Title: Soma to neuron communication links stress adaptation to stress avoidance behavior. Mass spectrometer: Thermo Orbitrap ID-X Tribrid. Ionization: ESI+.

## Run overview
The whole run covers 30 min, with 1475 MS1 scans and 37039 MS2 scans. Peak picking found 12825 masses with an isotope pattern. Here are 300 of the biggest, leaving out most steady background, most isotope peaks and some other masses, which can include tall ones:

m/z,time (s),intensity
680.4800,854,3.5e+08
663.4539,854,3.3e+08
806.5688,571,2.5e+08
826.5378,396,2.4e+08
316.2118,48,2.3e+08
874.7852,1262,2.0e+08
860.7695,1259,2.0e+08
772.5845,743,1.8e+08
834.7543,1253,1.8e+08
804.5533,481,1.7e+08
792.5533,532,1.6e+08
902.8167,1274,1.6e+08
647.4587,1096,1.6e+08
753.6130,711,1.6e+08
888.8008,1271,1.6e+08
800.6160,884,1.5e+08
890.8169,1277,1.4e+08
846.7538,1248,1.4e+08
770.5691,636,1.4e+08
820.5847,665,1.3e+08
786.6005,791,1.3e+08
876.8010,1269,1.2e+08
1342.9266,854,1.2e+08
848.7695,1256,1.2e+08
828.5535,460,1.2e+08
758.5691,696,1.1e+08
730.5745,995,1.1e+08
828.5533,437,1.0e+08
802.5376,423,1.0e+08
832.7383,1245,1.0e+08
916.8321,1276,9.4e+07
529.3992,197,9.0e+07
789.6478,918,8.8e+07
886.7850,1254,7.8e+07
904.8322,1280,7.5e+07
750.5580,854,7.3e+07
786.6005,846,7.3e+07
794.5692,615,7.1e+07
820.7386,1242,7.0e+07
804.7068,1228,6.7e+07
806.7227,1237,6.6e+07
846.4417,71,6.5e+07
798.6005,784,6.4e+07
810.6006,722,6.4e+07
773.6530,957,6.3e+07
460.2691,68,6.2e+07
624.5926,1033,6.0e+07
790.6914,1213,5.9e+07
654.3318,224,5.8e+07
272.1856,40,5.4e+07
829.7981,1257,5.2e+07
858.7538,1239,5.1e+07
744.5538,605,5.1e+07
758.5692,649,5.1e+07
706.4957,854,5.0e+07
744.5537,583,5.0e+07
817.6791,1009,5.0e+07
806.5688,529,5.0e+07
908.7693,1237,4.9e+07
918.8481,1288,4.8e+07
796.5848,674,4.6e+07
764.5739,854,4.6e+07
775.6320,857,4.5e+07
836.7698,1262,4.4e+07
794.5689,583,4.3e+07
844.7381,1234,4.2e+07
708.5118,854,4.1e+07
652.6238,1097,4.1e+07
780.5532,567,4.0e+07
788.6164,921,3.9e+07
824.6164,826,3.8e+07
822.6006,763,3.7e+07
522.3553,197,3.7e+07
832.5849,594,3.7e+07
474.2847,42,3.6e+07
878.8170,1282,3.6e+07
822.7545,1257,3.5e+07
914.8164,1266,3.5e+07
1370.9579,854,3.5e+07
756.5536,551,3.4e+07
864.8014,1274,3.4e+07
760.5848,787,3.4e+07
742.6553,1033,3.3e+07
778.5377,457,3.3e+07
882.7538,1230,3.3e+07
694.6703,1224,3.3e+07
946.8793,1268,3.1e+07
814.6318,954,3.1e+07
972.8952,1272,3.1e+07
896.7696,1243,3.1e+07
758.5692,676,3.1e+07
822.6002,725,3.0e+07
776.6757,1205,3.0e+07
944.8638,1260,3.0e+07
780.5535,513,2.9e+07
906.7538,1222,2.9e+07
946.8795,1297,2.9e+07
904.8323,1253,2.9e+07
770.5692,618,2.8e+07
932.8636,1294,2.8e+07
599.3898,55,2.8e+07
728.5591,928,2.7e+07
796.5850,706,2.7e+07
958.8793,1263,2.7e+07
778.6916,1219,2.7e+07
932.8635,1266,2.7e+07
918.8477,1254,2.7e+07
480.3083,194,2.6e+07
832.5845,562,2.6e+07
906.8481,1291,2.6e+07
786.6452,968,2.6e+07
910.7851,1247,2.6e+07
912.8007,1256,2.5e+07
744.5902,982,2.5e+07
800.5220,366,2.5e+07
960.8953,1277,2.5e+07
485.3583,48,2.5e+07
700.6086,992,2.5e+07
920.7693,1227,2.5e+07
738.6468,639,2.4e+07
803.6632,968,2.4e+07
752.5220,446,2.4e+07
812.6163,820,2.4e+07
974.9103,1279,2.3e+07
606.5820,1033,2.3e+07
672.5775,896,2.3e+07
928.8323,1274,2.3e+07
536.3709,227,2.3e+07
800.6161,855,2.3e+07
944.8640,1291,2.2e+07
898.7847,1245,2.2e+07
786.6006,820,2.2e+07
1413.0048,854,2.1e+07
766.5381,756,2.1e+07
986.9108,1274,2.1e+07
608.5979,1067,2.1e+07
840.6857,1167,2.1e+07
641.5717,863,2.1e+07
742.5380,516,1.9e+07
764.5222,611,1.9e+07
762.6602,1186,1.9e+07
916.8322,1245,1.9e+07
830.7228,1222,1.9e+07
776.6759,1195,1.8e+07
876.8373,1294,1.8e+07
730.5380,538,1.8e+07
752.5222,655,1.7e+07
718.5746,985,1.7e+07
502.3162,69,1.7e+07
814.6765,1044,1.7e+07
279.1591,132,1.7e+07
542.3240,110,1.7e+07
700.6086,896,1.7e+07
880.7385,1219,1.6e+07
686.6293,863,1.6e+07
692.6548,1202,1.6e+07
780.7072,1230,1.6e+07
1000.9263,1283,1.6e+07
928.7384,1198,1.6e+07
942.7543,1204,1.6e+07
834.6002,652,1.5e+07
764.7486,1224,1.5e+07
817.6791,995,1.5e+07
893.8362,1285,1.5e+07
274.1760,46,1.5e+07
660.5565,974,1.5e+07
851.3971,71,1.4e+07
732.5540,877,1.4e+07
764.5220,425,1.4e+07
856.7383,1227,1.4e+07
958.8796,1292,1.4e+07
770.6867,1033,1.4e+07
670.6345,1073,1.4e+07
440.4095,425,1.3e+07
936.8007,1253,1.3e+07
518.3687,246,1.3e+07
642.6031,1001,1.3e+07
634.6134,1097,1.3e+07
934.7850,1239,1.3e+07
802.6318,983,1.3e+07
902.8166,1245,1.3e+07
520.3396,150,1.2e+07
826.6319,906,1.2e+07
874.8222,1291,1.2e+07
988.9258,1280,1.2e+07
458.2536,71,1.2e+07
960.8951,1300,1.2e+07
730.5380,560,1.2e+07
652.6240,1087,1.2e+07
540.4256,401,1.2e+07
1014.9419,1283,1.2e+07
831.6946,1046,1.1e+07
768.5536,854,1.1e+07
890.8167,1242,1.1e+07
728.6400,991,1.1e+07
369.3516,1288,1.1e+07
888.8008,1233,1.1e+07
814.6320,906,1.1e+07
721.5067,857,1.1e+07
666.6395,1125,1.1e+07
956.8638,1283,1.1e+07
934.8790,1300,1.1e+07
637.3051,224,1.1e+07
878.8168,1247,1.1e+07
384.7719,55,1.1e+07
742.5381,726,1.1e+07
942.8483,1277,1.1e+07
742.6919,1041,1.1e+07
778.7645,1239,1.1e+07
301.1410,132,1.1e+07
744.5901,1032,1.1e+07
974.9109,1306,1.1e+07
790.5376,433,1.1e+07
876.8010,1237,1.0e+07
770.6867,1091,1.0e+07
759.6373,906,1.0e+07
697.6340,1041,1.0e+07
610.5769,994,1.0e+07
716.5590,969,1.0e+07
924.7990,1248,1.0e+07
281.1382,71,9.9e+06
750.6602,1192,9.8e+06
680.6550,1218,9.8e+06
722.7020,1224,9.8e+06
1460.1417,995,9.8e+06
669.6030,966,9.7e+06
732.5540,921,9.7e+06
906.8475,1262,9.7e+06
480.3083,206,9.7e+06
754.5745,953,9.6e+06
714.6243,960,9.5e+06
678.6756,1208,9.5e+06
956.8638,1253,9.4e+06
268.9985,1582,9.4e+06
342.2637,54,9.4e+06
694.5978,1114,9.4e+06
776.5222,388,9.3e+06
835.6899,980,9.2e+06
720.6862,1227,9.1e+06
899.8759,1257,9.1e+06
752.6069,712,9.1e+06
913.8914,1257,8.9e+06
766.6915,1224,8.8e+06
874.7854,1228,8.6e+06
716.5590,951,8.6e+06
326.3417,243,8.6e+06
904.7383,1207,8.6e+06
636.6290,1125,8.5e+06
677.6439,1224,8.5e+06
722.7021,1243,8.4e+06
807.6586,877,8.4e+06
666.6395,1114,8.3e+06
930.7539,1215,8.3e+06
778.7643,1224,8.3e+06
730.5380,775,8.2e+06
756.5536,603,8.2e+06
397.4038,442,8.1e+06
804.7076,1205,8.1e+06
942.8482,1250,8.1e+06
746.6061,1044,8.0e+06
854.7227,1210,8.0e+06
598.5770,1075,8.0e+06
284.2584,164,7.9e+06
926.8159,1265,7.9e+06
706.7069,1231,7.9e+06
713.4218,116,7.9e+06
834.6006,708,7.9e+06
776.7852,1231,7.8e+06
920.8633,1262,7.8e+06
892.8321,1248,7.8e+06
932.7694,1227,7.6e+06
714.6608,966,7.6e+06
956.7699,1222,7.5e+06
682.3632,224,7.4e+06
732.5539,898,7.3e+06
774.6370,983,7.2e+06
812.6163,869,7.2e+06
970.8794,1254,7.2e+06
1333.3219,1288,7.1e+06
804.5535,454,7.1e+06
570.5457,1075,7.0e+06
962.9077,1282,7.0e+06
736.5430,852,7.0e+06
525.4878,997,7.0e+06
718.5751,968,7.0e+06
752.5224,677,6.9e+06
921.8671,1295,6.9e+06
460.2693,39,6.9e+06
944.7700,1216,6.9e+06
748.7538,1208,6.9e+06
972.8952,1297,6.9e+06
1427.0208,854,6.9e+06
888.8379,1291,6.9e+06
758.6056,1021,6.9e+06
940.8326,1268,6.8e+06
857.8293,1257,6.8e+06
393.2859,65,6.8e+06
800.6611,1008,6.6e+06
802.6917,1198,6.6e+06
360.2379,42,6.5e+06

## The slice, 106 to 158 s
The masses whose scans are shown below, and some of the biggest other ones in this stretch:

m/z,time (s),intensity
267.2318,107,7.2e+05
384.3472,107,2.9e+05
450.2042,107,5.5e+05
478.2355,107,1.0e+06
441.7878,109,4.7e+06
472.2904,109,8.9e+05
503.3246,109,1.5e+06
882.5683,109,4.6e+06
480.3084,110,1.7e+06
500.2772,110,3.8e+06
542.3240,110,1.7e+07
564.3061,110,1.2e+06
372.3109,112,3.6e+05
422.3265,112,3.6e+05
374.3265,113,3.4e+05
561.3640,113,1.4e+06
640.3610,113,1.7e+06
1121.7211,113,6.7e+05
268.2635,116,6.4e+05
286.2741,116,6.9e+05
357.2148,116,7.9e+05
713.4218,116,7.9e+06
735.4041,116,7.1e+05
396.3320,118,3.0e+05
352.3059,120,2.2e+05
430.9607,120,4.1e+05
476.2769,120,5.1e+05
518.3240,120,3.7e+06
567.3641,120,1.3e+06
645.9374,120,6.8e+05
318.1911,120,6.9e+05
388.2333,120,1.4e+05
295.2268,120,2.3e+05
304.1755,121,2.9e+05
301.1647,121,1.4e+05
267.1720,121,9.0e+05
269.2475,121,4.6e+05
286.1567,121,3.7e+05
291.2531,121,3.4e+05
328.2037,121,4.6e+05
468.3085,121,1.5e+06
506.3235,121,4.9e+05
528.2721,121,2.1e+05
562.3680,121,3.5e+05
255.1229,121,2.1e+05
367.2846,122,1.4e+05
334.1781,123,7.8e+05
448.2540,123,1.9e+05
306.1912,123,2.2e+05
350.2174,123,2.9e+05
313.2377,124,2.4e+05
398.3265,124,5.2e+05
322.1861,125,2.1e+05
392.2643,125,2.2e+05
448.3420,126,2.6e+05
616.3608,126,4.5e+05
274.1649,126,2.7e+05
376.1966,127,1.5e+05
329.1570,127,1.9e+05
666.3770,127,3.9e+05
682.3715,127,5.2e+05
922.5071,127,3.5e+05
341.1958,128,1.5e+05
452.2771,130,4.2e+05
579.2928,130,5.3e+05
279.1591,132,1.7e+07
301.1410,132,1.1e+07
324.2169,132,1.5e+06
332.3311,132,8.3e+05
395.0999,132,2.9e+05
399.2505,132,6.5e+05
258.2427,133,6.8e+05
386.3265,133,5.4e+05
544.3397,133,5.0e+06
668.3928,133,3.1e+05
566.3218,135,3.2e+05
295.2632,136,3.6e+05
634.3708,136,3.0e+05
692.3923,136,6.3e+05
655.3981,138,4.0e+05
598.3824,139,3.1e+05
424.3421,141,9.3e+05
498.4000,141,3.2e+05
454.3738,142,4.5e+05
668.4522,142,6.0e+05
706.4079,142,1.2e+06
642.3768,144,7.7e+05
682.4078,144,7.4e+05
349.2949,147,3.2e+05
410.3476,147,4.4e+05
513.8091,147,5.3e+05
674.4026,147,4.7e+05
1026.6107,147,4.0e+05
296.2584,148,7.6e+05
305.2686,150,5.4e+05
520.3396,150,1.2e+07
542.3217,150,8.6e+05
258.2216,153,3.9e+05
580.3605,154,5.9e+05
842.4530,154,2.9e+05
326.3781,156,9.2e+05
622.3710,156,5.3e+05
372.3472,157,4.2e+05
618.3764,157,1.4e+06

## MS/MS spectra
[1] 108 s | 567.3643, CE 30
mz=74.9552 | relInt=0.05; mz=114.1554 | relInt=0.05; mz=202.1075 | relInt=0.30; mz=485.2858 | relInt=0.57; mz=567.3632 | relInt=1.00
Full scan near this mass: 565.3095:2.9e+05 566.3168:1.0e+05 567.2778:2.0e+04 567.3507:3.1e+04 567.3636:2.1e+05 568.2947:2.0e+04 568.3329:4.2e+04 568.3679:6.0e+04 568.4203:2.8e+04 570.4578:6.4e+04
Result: Tentative composition C30H51N2O8+. This scan alone may not settle the call. (p = 0.73).
Fragment ions: 567.3632: precursor | 485.2858: C24H41N2O8+ (C6H10 lost) | 202.1075: C9H16NO4+

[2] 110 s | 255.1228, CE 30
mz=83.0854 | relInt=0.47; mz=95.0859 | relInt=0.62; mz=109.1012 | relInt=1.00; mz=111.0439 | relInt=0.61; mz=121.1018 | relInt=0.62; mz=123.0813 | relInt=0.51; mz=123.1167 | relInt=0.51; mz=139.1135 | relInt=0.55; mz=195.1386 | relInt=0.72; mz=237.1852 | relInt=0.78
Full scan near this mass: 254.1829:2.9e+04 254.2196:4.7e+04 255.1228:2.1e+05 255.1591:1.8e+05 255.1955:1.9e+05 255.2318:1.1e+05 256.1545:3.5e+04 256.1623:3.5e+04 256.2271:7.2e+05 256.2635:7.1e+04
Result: Tentative composition C13H19O5+. This scan alone may not settle the call. (p = 0.83) The spectrum may be mixed.
Fragment ions: 123.1167: C9H15+ (C4H4O5 lost) | 121.1018: C9H13+ (C4H6O5 lost) | 111.0439: C6H7O2+ (C7H12O3 lost) | 109.1012: C8H13+ (C5H6O5 lost) | 95.0859: C7H11+ (C6H8O5 lost) | 83.0854: C6H11+ (C7H8O5 lost)

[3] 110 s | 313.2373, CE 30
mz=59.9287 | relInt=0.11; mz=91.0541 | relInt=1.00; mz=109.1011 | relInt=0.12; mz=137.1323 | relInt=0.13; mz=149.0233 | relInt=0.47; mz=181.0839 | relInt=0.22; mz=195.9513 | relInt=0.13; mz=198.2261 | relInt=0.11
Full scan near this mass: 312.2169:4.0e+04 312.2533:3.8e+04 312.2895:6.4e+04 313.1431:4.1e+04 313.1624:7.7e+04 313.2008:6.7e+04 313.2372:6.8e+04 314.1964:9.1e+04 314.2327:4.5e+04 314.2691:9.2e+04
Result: Likely formula C18H32O4 ([M+H]+, ion C18H33O4+). This scan alone may not settle the call. (p = 0.77) The spectrum may be mixed.
Fragment ions: 137.1323: C10H17+ (C8H16O4 lost) | 109.1011: C8H13+ | 91.0541: C7H7+

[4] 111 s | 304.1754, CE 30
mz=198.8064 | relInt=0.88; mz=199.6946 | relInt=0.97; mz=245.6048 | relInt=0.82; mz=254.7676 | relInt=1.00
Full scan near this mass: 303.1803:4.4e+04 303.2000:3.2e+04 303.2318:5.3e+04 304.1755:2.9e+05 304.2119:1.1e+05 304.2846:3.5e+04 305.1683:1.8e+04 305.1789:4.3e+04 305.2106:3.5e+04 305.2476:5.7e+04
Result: Tentative composition C14H26NO6+. This scan alone may not settle the call. Some main peaks are unassigned, so the spectrum may be mixed.

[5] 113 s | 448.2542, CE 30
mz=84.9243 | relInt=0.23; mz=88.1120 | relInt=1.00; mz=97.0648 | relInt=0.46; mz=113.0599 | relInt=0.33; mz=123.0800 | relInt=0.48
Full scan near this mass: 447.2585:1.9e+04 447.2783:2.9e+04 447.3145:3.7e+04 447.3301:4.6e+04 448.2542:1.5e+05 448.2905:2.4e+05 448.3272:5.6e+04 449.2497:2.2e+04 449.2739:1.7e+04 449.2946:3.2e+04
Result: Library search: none. Candidate ion formulas, none certain: C21H38NO9+ 0.81. If C21H38NO9+: peaks explained: 123.0800 C8H11O+, 113.0599 C6H9O2+, 97.0648 C6H9O+. The spectrum may be mixed.

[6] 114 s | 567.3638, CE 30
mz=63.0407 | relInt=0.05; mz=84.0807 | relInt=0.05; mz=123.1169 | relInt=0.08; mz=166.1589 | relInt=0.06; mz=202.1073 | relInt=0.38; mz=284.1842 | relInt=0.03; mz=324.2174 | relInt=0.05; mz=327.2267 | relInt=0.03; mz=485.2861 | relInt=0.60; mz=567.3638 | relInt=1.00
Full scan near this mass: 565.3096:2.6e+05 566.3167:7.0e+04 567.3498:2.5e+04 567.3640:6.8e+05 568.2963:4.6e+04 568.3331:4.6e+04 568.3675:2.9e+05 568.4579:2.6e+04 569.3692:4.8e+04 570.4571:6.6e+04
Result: Likely formula C30H50N2O8 ([M+H]+, ion C30H51N2O8+). (p = 0.74).
Fragment ions: 567.3638: precursor | 485.2861: C24H41N2O8+ (C6H10 lost) | 327.2267: C17H31N2O4+ | 324.2174: C18H30NO4+ | 284.1842: C15H26NO4+ | 202.1073: C9H16NO4+ | 166.1589: C11H20N+ | 123.1169: C9H15+ | 84.0807: C5H10N+

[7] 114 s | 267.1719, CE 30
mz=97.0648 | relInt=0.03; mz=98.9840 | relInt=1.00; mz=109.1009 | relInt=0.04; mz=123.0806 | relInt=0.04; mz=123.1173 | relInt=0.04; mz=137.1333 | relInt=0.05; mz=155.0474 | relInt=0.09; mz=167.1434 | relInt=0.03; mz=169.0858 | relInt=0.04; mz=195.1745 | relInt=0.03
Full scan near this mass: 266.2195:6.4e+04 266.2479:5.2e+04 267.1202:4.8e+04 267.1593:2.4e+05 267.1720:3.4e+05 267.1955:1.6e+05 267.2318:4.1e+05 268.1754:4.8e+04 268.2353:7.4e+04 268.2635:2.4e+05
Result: Tentatively Tributyl phosphate, CCCCOP(=O)(OCCCC)OCCCC (C12H27O4P, [M+H]+). (p = 0.66) Class: Organic phosphoric acids and derivatives. The spectrum may be mixed.
Structure candidates for C12H27O4P [M+H]+, most likely first: Tributyl phosphate, CCCCOP(=O)(OCCCC)OCCCC, p=66% | other, p=34%
Fragment ions: 155.0474: C4H12O4P+ (C8H16 lost) | 98.9840: H4O4P+ (C12H24 lost)

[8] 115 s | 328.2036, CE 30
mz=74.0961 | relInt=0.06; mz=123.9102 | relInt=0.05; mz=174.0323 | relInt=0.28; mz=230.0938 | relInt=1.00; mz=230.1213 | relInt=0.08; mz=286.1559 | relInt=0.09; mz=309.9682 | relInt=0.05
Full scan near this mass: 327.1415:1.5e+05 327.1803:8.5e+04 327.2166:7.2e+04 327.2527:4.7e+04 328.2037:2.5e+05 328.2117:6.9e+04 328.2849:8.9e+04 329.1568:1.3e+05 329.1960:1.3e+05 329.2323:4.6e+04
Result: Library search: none. Candidate ion formulas, none certain: C17H31NO3P+ 0.13. By mass alone: 74.0961 C4H12N+. The spectrum may be mixed.

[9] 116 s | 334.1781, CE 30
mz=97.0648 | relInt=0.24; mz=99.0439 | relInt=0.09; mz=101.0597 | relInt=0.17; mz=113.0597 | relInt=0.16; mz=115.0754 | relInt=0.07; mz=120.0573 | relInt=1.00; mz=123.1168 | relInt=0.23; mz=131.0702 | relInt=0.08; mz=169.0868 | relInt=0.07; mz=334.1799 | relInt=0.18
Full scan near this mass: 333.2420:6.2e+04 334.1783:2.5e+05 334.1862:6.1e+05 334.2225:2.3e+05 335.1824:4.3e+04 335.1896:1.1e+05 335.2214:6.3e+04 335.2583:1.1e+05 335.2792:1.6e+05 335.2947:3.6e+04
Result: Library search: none. Candidate ion formulas, none certain: C15H29NO5P+ 0.38; C16H29ClNO4+ 0.29. By mass alone: 131.0702 C6H11O3+, 123.1168 C9H15+, 115.0754 C6H11O2+, 113.0597 C6H9O2+, 101.0597 C5H9O2+, 99.0439 C5H7O2+, 97.0648 C6H9O+. The spectrum may be mixed.

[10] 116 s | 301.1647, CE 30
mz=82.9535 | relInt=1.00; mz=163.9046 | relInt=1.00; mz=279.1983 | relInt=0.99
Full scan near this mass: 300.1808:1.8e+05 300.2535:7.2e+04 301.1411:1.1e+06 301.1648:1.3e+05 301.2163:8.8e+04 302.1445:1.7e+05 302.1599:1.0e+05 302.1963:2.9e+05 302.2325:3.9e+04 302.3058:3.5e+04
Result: Tentative composition C15H25O6+. This scan alone may not settle the call. The spectrum may be mixed.

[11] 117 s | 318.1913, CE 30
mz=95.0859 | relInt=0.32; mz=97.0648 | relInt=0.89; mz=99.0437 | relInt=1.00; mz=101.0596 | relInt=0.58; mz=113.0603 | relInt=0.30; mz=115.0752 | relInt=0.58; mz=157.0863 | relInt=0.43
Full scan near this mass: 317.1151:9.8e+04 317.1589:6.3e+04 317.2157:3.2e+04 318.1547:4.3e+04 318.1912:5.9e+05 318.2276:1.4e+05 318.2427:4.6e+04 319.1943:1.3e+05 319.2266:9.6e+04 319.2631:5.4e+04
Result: Tentative composition C15H28NO6+. (p = 0.87).
Fragment ions: 157.0863: C8H13O3+ (C7H15NO3 lost) | 115.0752: C6H11O2+ | 113.0603: C6H9O2+ | 101.0596: C5H9O2+ | 99.0437: C5H7O2+ | 97.0648: C6H9O+ | 95.0859: C7H11+

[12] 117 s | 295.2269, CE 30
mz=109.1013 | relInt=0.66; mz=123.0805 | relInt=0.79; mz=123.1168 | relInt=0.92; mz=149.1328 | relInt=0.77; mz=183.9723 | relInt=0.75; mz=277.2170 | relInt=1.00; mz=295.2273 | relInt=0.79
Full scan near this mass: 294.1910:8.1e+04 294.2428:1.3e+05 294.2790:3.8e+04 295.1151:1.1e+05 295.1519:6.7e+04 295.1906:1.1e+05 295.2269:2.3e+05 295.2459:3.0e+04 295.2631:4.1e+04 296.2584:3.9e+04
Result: Composition C18H31O3+; not identified further. (p = 1.00) The spectrum may be mixed.
Fragment ions: 295.2273: precursor | 149.1328: C11H17+ (C7H14O3 lost) | 123.1168: C9H15+ (C9H16O3 lost) | 123.0805: C8H11O+ (C10H20O2 lost) | 109.1013: C8H13+ (C10H18O3 lost)

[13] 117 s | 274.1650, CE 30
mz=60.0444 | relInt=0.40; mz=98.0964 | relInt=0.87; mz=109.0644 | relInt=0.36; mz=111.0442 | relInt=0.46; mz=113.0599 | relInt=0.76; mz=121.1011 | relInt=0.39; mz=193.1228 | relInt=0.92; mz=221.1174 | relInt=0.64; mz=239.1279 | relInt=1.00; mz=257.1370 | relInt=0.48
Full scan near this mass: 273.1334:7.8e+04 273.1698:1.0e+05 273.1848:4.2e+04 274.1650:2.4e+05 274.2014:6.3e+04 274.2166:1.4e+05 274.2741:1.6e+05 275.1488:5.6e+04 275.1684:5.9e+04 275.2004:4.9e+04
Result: Tentative composition C13H24NO5+. (p = 0.71) The spectrum may be mixed.
Fragment ions: 257.1370: C13H21O5+ (NH3 lost) | 239.1279: C13H19O4+ (H2O + NH3 lost) | 221.1174: C13H17O3+ (2 H2O + NH3 lost) | 193.1228: C12H17O2+ | 121.1011: C9H13+ (C4H11NO5 lost) | 113.0599: C6H9O2+ (C7H15NO3 lost) | 111.0442: C6H7O2+ (C7H17NO3 lost) | 109.0644: C7H9O+ (C6H15NO4 lost) | 98.0964: C6H12N+ (C7H12O5 lost) | 60.0444: C2H6NO+

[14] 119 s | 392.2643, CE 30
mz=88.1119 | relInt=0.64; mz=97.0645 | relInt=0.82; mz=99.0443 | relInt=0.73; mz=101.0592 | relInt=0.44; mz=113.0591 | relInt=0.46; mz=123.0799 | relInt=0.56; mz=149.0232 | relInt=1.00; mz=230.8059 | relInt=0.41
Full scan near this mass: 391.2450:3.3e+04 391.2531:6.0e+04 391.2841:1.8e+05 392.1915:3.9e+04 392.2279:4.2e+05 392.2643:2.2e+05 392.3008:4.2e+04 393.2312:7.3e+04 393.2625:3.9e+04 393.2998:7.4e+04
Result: Tentative composition C19H38NO7+. (p = 0.61) The spectrum may be mixed.
Fragment ions: 149.0232: C8H5O3+ | 123.0799: C8H11O+ | 113.0591: C6H9O2+ | 101.0592: C5H9O2+ | 99.0443: C5H7O2+ | 97.0645: C6H9O+ | 88.1119: C5H14N+

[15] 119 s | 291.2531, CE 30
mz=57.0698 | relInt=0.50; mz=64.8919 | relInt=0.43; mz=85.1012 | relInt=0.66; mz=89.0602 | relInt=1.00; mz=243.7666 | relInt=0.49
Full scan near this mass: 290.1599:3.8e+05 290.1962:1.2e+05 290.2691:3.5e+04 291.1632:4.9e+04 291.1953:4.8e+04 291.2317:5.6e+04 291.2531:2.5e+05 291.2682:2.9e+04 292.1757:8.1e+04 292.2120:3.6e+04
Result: Likely formula C16H34O4 ([M+H]+, ion C16H35O4+). (p = 0.86). Class: Organooxygen compounds.
Structure candidates for C16H34O4 [M+H]+, most likely first: 2-[2-(2-decoxyethoxy)ethoxy]ethanol, CCCCCCCCCCOCCOCCOCCO, p=26% | other, p=74%
Fragment ions: 85.1012: C6H13+ | 57.0698: C4H9+

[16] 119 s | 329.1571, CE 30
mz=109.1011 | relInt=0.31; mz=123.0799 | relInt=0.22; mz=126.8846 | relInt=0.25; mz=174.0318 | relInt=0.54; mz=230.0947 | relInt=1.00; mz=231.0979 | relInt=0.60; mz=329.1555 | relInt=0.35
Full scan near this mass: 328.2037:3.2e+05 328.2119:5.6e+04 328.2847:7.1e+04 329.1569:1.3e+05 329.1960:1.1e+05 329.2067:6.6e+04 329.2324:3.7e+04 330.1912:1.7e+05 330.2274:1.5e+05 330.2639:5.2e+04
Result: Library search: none. Formula: undetermined. By mass alone: 123.0799 C8H11O+, 109.1011 C8H13+. The spectrum may be mixed.

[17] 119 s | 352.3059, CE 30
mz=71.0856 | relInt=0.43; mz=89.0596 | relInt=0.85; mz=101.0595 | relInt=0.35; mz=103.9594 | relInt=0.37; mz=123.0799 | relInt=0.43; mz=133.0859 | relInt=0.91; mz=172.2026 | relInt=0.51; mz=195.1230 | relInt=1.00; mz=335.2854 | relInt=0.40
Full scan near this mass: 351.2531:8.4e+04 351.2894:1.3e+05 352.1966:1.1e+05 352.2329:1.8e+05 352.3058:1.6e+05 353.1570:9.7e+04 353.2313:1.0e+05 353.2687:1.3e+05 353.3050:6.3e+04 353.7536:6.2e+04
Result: Tentative composition C18H42NO5+. (p = 0.55) The spectrum may be mixed.
Structure candidates for C18H38O5 [M+NH4]+, most likely first: 2-[2-[2-(2-decoxyethoxy)ethoxy]ethoxy]ethanol, CCCCCCCCCCOCCOCCOCCOCCO, p=39% | other, p=61%
Fragment ions: 195.1230: C8H19O5+ (C10H23N lost) | 123.0799: C8H11O+ | 101.0595: C5H9O2+ | 71.0856: C5H11+

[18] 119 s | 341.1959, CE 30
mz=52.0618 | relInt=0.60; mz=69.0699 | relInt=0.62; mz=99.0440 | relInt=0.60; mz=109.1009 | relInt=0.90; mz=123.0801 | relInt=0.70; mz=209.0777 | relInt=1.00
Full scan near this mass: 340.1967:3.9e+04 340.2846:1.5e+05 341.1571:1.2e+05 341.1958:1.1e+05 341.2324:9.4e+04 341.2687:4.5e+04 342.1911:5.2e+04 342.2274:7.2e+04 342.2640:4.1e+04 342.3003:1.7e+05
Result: Tentative composition C18H29O6+. This scan alone may not settle the call. (p = 0.83) The spectrum may be mixed.
Fragment ions: 123.0801: C8H11O+ | 109.1009: C8H13+ | 99.0440: C5H7O2+ | 69.0699: C5H9+

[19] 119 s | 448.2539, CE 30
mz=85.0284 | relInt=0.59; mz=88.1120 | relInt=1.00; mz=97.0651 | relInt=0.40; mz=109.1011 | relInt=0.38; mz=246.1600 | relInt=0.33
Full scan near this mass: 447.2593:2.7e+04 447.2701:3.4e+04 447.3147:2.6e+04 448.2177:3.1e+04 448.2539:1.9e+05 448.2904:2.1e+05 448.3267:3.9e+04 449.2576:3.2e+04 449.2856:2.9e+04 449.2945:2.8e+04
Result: Composition C21H38NO9+; not identified further. This scan alone may not settle the call. (p = 0.96) The spectrum may be mixed.
Fragment ions: 109.1011: C8H13+ | 97.0651: C6H9O+ | 88.1120: C5H14N+ | 85.0284: C4H5O2+

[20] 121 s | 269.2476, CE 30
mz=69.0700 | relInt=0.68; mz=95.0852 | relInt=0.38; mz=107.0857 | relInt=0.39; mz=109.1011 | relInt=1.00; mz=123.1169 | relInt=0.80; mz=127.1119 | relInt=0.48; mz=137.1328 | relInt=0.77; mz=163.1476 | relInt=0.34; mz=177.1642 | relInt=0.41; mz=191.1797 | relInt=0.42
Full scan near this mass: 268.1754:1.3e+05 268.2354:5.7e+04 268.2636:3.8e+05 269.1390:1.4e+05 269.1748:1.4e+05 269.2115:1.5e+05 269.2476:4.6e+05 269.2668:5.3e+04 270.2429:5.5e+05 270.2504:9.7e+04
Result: Likely formula C17H32O2 ([M+H]+, ion C17H33O2+). (p = 0.83) The spectrum may be mixed.
Structure candidates for C17H32O2 [M+H]+, most likely first: CC(O)CC1C(C)(O)CCC2C(C)(C)CCCC21C, p=16% | other, p=84%
Fragment ions: 191.1797: C14H23+ | 137.1328: C10H17+ (C7H16O2 lost) | 127.1119: C8H15O+ (C9H18O lost) | 123.1169: C9H15+ (C8H18O2 lost) | 109.1011: C8H13+ (C9H20O2 lost) | 107.0857: C8H11+ | 95.0852: C7H11+ (C10H22O2 lost) | 69.0700: C5H9+

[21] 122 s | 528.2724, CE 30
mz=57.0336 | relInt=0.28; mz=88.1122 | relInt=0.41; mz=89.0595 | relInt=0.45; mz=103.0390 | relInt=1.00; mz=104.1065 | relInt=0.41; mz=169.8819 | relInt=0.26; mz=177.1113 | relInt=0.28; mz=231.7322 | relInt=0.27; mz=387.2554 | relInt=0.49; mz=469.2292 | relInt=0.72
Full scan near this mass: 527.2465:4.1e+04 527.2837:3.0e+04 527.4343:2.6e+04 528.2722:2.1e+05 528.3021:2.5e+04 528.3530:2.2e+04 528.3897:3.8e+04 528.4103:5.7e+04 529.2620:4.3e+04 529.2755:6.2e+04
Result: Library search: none. Formula: undetermined. By mass alone: 104.1065 C5H14NO+, 103.0390 C4H7O3+, 89.0595 C4H9O2+, 88.1122 C5H14N+, 57.0336 C3H5O+. Possible markers: 104.1065 (choline), 89.0595 (polyethylene glycol unit).

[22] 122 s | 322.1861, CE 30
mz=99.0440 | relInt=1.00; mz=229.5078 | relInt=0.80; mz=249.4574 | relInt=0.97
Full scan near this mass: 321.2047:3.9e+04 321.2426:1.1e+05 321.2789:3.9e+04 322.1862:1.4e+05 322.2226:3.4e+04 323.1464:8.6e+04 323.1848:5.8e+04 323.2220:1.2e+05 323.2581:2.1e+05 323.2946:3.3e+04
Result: Tentative composition C14H28NO7+. This ion alone may not settle the call. Some main peaks are unassigned, so the spectrum may be mixed.

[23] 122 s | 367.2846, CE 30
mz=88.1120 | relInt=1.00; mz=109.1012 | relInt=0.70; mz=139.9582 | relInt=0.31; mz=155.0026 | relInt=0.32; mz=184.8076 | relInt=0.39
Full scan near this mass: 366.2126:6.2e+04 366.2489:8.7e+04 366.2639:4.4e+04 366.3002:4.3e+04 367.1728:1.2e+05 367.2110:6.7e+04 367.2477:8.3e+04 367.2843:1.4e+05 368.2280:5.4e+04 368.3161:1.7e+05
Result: Tentative composition C22H39O4+. This ion alone may not settle the call. Some main peaks are unassigned, so the spectrum may be mixed. The spectrum may be mixed.

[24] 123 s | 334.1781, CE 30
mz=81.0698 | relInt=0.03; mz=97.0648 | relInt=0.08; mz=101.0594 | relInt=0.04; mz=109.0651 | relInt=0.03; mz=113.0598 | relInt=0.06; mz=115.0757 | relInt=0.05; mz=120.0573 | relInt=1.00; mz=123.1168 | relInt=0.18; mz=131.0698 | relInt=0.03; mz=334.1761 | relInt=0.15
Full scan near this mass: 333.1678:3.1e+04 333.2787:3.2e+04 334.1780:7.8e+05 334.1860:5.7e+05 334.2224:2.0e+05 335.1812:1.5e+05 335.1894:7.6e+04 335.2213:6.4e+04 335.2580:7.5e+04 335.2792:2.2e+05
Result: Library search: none. Candidate ion formulas, none certain: C15H29NO5P+ 0.52; C16H29ClNO4+ 0.38. The first would be C15H28NO5P as [M+H]+. If C15H29NO5P+: assigned ions: 123.1168 C9H15+, 115.0757 C6H11O2+, 113.0598 C6H9O2+, 97.0648 C6H9O+. The spectrum may be mixed.

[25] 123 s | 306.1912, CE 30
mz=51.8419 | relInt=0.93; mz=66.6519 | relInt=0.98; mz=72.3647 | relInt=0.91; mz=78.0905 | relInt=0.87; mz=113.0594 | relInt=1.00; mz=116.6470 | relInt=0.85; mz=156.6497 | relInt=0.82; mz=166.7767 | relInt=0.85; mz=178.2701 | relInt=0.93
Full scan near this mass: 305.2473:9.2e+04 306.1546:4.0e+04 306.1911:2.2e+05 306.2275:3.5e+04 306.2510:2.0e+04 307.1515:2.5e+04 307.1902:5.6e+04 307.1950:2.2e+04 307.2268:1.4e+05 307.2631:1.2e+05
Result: Tentative composition C14H28NO6+. This scan alone may not settle the call. Some main peaks are unassigned, so the spectrum may be mixed.

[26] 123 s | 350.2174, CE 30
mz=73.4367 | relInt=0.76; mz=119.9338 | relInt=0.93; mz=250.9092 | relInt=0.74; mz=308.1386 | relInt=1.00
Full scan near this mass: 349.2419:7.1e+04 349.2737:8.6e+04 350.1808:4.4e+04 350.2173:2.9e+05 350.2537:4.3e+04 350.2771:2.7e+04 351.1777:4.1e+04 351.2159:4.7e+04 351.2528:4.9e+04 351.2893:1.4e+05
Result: Composition C16H32NO7+; not identified further. This scan alone may not settle the call. Some main peaks are unassigned, so the spectrum may be mixed.

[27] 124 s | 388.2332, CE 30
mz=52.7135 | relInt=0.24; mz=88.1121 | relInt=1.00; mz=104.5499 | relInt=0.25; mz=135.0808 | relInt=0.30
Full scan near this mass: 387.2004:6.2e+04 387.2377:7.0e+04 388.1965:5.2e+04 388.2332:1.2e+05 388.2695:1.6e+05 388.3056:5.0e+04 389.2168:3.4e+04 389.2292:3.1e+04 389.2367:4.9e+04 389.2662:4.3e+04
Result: Tentative composition C19H34NO7+. This ion alone may not settle the call. (p = 0.75) The spectrum may be mixed.
Fragment ions: 135.0808: C9H11O+ | 88.1121: C5H14N+

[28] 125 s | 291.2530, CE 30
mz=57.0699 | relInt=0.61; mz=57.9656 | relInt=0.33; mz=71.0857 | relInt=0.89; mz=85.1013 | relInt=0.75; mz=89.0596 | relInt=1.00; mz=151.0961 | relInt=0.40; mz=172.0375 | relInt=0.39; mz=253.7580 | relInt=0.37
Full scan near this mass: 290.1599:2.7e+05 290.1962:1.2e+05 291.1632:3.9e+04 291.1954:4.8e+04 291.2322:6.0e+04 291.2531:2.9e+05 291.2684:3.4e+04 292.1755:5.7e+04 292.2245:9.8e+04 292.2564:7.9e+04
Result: [M+H]+ of C16H34O4; probably 2-[2-(2-decoxyethoxy)ethoxy]ethanol, CCCCCCCCCCOCCOCCOCCO or a near isomer. (p = 0.70). Class: Organooxygen compounds.
Fragment ions: 151.0961: C6H15O4+ (C10H20 lost) | 85.1013: C6H13+ | 71.0857: C5H11+ | 57.0699: C4H9+

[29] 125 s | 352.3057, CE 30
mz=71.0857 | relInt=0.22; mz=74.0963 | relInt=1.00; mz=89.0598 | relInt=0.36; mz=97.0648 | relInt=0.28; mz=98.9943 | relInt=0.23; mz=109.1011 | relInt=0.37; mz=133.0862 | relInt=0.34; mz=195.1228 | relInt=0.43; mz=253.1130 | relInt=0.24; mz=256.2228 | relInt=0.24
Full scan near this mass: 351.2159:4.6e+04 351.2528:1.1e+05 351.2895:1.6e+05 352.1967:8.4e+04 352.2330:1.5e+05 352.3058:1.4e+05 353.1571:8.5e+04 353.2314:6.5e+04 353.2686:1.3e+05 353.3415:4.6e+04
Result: Composition C18H42NO5+; not identified further. (p = 0.99). Class: Organooxygen compounds.
Fragment ions: 195.1228: C8H19O5+ (C10H23N lost) | 109.1011: C8H13+ | 97.0648: C6H9O+ | 71.0857: C5H11+

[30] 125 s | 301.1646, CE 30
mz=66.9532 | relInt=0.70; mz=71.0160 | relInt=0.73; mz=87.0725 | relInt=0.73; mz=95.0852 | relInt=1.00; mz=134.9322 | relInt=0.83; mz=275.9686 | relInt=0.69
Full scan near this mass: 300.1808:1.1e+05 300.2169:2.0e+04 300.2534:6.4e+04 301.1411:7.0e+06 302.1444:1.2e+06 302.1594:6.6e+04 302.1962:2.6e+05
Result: Tentative composition C15H25O6+. This scan alone may not settle the call. The spectrum may be mixed.

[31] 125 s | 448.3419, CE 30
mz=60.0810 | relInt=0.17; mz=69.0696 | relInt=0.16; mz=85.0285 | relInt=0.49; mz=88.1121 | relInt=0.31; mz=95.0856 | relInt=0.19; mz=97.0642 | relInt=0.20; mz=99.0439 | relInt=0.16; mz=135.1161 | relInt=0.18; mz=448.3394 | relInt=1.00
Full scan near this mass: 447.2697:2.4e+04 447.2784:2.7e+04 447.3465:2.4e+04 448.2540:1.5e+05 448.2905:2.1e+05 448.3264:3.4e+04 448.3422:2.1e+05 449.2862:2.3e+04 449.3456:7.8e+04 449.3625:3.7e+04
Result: Composition C27H46NO4+; not identified further. (p = 0.98).
Fragment ions: 448.3394: precursor | 135.1161: C10H15+ | 99.0439: C5H7O2+ | 97.0642: C6H9O+ | 95.0856: C7H11+ | 88.1121: C5H14N+ | 85.0285: C4H5O2+ | 69.0696: C5H9+ | 60.0810: C3H10N+

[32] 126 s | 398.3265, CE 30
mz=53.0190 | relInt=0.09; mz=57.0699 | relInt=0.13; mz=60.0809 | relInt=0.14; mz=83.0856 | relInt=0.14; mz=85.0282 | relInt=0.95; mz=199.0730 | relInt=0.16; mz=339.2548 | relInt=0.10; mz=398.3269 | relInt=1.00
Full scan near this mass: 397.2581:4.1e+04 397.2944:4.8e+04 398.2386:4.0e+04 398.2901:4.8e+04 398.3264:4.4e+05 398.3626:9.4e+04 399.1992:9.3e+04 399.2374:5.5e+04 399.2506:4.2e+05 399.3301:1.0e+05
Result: Composition C23H44NO4+; not identified further. (p = 1.00). Class: Fatty Acyls.
Fragment ions: 398.3269: precursor | 85.0282: C4H5O2+ | 83.0856: C6H11+ | 60.0809: C3H10N+ | 57.0699: C4H9+

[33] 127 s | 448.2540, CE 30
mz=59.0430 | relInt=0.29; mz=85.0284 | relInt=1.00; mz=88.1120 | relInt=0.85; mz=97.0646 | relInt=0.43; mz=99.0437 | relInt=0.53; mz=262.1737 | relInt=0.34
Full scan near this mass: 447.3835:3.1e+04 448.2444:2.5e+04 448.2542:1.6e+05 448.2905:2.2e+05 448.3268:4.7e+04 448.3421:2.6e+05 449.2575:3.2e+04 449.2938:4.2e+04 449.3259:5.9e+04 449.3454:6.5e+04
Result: Composition C21H38NO9+; not identified further. This scan alone may not settle the call. (p = 0.96) The spectrum may be mixed.
Fragment ions: 99.0437: C5H7O2+ | 97.0646: C6H9O+ | 88.1120: C5H14N+ | 85.0284: C4H5O2+

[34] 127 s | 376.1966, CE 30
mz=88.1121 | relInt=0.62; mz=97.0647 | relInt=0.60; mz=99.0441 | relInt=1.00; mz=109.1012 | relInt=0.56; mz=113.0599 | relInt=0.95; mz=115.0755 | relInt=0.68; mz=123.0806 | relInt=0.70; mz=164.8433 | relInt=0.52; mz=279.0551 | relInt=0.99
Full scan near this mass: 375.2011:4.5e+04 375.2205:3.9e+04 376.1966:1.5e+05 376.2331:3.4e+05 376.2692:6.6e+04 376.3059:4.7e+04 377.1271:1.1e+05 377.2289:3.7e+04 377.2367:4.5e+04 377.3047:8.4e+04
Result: Tentative composition C17H30NO8+. (p = 0.62) The spectrum may be mixed.
Fragment ions: 123.0806: C8H11O+ | 115.0755: C6H11O2+ | 113.0599: C6H9O2+ | 109.1012: C8H13+ | 99.0441: C5H7O2+ | 97.0647: C6H9O+ | 88.1121: C5H14N+

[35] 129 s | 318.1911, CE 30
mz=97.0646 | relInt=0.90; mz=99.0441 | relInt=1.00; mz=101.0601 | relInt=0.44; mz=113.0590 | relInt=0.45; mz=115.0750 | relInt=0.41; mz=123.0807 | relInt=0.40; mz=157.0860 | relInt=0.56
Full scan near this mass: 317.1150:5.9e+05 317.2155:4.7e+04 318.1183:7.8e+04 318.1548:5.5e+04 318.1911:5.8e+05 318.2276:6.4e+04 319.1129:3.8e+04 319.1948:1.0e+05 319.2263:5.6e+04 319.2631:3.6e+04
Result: Tentative composition C15H28NO6+. (p = 0.87).
Fragment ions: 157.0860: C8H13O3+ (C7H15NO3 lost) | 123.0807: C8H11O+ (C7H17NO5 lost) | 115.0750: C6H11O2+ | 113.0590: C6H9O2+ | 101.0601: C5H9O2+ | 99.0441: C5H7O2+ | 97.0646: C6H9O+

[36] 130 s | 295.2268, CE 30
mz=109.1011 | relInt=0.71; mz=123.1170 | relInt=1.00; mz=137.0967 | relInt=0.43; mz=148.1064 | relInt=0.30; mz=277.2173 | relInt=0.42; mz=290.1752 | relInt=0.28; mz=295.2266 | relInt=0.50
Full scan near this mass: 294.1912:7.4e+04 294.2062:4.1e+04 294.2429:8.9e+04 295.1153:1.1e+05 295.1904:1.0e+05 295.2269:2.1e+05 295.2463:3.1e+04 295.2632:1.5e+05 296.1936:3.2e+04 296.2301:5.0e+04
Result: Composition C18H31O3+; not identified further. (p = 0.99).
Fragment ions: 295.2266: precursor | 137.0967: C9H13O+ (C9H18O2 lost) | 123.1170: C9H15+ (C9H16O3 lost) | 109.1011: C8H13+ (C10H18O3 lost)

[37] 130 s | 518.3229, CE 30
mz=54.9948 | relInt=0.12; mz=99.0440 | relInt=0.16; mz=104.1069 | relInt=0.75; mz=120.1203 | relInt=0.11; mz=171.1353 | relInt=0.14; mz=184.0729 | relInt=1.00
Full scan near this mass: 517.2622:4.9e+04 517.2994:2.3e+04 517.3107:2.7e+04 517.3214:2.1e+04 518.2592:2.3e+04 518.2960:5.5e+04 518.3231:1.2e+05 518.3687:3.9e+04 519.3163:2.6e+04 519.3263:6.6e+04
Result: Fragments are those of a lysophosphatidylcholine. Mass fits LPC 18:3, C26H48NO7P, as [M+H]+.
Fragment ions: 184.0729: C5H15NO4P+ | 104.1069: C5H14NO+ | 99.0440: C5H7O2+

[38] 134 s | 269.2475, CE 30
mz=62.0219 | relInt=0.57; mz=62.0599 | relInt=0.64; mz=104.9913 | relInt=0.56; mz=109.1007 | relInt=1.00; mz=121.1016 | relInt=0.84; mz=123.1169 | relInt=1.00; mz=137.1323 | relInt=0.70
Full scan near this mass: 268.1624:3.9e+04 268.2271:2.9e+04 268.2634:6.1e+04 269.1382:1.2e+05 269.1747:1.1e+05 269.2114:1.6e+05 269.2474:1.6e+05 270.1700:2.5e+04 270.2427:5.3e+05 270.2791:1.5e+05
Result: Tentative composition C17H33O2+. (p = 0.84) The spectrum may be mixed.
Structure candidates for C17H32O2 [M+H]+, most likely first: CC(C)C1C(O)CC2C(C)(C)CCCC2(C)C1CO, p=8% | 2,4-Heptadecanedione, CCCCCCCCCCCCCC(=O)CC(C)=O, p=7% | 2,6-dimethyl-9,9-di(propan-2-yloxy)nona-2,6-diene, CC(C)=CCCC(C)=CCC(OC(C)C)OC(C)C, p=5% | CC1(C)CCCC2(C)C1CCC(C)(O)C2CCCO (in silico), p=3% | other, p=77%
Fragment ions: 137.1323: C10H17+ (C7H16O2 lost) | 123.1169: C9H15+ (C8H18O2 lost) | 121.1016: C9H13+ | 109.1007: C8H13+ (C9H20O2 lost)

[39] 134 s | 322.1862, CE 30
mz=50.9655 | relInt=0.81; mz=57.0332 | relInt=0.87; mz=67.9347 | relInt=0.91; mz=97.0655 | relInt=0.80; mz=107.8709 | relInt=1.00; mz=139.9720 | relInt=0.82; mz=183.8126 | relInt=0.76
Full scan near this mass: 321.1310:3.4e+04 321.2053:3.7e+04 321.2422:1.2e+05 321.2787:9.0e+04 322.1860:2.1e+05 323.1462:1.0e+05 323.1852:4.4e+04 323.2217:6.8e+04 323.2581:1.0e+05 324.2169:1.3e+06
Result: Tentative composition C14H28NO7+. This ion alone may not settle the call. Some main peaks are unassigned, so the spectrum may be mixed.

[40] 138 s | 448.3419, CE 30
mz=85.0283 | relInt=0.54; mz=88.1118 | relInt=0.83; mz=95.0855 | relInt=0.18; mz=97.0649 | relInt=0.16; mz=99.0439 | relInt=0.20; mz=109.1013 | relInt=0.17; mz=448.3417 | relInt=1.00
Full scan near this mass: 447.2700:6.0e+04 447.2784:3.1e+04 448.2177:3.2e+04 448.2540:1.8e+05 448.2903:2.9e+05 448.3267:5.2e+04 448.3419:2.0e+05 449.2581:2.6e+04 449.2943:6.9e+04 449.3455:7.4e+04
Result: Composition C27H46NO4+; not identified further. (p = 0.98).
Fragment ions: 448.3417: precursor | 109.1013: C8H13+ | 99.0439: C5H7O2+ | 97.0649: C6H9O+ | 95.0855: C7H11+ | 88.1118: C5H14N+ | 85.0283: C4H5O2+

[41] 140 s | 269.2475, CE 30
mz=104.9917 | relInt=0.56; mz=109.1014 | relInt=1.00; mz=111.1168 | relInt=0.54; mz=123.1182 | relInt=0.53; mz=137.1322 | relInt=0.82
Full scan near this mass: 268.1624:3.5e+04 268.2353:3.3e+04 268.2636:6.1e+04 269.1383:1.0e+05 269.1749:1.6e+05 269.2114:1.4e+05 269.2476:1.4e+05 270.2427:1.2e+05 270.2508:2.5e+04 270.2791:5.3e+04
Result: Composition C17H33O2+; not identified further. (p = 0.98).
Fragment ions: 137.1322: C10H17+ (C7H16O2 lost) | 111.1168: C8H15+ (C9H18O2 lost) | 109.1014: C8H13+ (C9H20O2 lost)

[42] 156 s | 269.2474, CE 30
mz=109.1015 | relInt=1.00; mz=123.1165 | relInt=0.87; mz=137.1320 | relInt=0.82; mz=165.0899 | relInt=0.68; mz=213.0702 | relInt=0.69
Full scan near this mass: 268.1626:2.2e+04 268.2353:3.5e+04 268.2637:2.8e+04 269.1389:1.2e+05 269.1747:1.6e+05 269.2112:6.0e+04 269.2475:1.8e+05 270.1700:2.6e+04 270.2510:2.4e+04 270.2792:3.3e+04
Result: Tentative composition C17H33O2+. (p = 0.83) The spectrum may be mixed.
Fragment ions: 137.1320: C10H17+ (C7H16O2 lost) | 123.1165: C9H15+ (C8H18O2 lost) | 109.1015: C8H13+ (C9H20O2 lost)

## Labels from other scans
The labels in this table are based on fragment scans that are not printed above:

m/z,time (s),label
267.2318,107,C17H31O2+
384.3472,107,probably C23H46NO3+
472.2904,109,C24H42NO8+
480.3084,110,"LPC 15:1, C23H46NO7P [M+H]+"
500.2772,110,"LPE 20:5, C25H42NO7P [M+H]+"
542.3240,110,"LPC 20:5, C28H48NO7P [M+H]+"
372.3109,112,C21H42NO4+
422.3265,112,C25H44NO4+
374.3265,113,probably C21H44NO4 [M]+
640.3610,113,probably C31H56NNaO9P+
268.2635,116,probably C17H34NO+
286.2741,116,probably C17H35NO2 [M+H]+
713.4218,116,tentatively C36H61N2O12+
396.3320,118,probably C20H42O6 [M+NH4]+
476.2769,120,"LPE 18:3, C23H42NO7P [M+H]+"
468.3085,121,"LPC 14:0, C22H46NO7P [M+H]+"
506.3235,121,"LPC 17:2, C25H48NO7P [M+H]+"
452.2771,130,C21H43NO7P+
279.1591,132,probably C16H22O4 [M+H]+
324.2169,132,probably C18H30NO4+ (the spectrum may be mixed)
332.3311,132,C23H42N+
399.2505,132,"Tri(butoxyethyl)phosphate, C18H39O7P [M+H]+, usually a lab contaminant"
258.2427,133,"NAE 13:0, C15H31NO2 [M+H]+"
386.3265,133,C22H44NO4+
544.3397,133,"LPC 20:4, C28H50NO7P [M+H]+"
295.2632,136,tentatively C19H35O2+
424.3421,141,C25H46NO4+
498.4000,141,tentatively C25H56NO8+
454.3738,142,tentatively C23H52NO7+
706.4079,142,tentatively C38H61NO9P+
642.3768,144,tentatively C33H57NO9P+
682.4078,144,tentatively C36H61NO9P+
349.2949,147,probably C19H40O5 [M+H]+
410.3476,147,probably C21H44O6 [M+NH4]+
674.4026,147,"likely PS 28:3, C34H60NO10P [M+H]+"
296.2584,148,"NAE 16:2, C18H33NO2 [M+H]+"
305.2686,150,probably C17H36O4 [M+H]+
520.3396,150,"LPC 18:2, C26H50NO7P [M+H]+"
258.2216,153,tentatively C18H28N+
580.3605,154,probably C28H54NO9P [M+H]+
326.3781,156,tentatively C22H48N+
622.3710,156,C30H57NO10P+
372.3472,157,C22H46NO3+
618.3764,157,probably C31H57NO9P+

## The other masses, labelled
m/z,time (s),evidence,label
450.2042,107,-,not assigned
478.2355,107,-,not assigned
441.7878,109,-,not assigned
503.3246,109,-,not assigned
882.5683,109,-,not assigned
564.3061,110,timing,probably [M+Na]+ of the molecule that gives 542.3240 (LPC 20:5)
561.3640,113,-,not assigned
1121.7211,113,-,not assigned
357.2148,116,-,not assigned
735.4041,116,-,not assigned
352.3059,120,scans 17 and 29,tentatively C18H42NO5+ (the spectrum may be mixed)
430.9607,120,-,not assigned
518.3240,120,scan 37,"LPC 18:3, C26H48NO7P [M+H]+"
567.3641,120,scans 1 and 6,probably C30H50N2O8 [M+H]+
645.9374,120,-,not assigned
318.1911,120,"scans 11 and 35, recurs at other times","tentatively C15H28NO6+ (perhaps background, or a peak's tail)"
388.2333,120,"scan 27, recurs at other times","tentatively C19H34NO7+ (the spectrum may be mixed) (perhaps background, or a peak's tail)"
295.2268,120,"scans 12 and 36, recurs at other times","C18H31O3+ (the spectrum may be mixed) (perhaps background, or a peak's tail)"
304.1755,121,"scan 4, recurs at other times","tentatively C14H26NO6+ (the spectrum may be mixed) (perhaps background, or a peak's tail)"
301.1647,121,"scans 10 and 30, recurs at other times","tentatively C15H25O6+ (the spectrum may be mixed) (perhaps background, or a peak's tail)"
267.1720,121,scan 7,"tentatively Tributyl phosphate, C12H27O4P [M+H]+ (the spectrum may be mixed), usually a lab contaminant"
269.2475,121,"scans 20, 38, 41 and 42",probably C17H32O2 [M+H]+ (the spectrum may be mixed)
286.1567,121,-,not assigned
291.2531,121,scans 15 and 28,"likely 2-[2-(2-decoxyethoxy)ethoxy]ethanol or an isomer, C16H34O4 [M+H]+, usually a lab contaminant"
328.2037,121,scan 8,not assigned
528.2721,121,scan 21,not assigned
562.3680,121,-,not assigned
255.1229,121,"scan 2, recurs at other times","tentatively C13H19O5+ (the spectrum may be mixed) (perhaps background, or a peak's tail)"
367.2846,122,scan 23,tentatively C22H39O4+ (the spectrum may be mixed)
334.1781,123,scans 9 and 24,not assigned
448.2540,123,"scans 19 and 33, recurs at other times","probably C21H38NO9+ (the spectrum may be mixed) (perhaps background, or a peak's tail)"
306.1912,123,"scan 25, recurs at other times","tentatively C14H28NO6+ (the spectrum may be mixed) (perhaps background, or a peak's tail)"
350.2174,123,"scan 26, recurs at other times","probably C16H32NO7+ (the spectrum may be mixed) (perhaps background, or a peak's tail)"
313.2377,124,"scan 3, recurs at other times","probably C18H32O4 [M+H]+ (the spectrum may be mixed) (perhaps background, or a peak's tail)"
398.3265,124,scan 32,C23H44NO4+
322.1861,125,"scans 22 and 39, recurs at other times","tentatively C14H28NO7+ (the spectrum may be mixed) (perhaps background, or a peak's tail)"
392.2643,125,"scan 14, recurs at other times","tentatively C19H38NO7+ (the spectrum may be mixed) (perhaps background, or a peak's tail)"
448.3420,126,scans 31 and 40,C27H46NO4+
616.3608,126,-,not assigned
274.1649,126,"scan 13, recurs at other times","tentatively C13H24NO5+ (the spectrum may be mixed) (perhaps background, or a peak's tail)"
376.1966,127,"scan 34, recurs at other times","tentatively C17H30NO8+ (the spectrum may be mixed) (perhaps background, or a peak's tail)"
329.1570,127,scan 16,not assigned
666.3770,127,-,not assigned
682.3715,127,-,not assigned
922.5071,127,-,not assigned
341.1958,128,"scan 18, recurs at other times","tentatively C18H29O6+ (the spectrum may be mixed) (perhaps background, or a peak's tail)"
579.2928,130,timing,probably [2M+Na]+ of the molecule that gives 279.1591 (C16H22O4)
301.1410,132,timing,probably [M+Na]+ of the molecule that gives 279.1591 (C16H22O4)
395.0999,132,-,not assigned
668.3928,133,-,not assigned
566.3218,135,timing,probably [M+Na]+ of the molecule that gives 544.3397 (LPC 20:4)
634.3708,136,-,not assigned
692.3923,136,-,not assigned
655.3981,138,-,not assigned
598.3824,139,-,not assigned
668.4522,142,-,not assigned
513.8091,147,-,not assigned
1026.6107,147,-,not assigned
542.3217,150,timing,probably [M+Na]+ of the molecule that gives 520.3396 (LPC 18:2)
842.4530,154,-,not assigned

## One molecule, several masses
- At 110 s, 2 masses probably come from one molecule, LPC 20:5 (C28H48NO7P): 542.3240 [M+H]+ and 564.3061 [M+Na]+.
- At 132 s, 3 masses probably come from one molecule, C16H22O4: 279.1591 [M+H]+, 301.1410 [M+Na]+ and 579.2928 [2M+Na]+.
- At 133 s, 2 masses probably come from one molecule, LPC 20:4 (C28H50NO7P): 544.3397 [M+H]+ and 566.3218 [M+Na]+.
- At 150 s, 2 masses probably come from one molecule, LPC 18:2 (C26H50NO7P): 520.3396 [M+H]+ and 542.3217 [M+Na]+.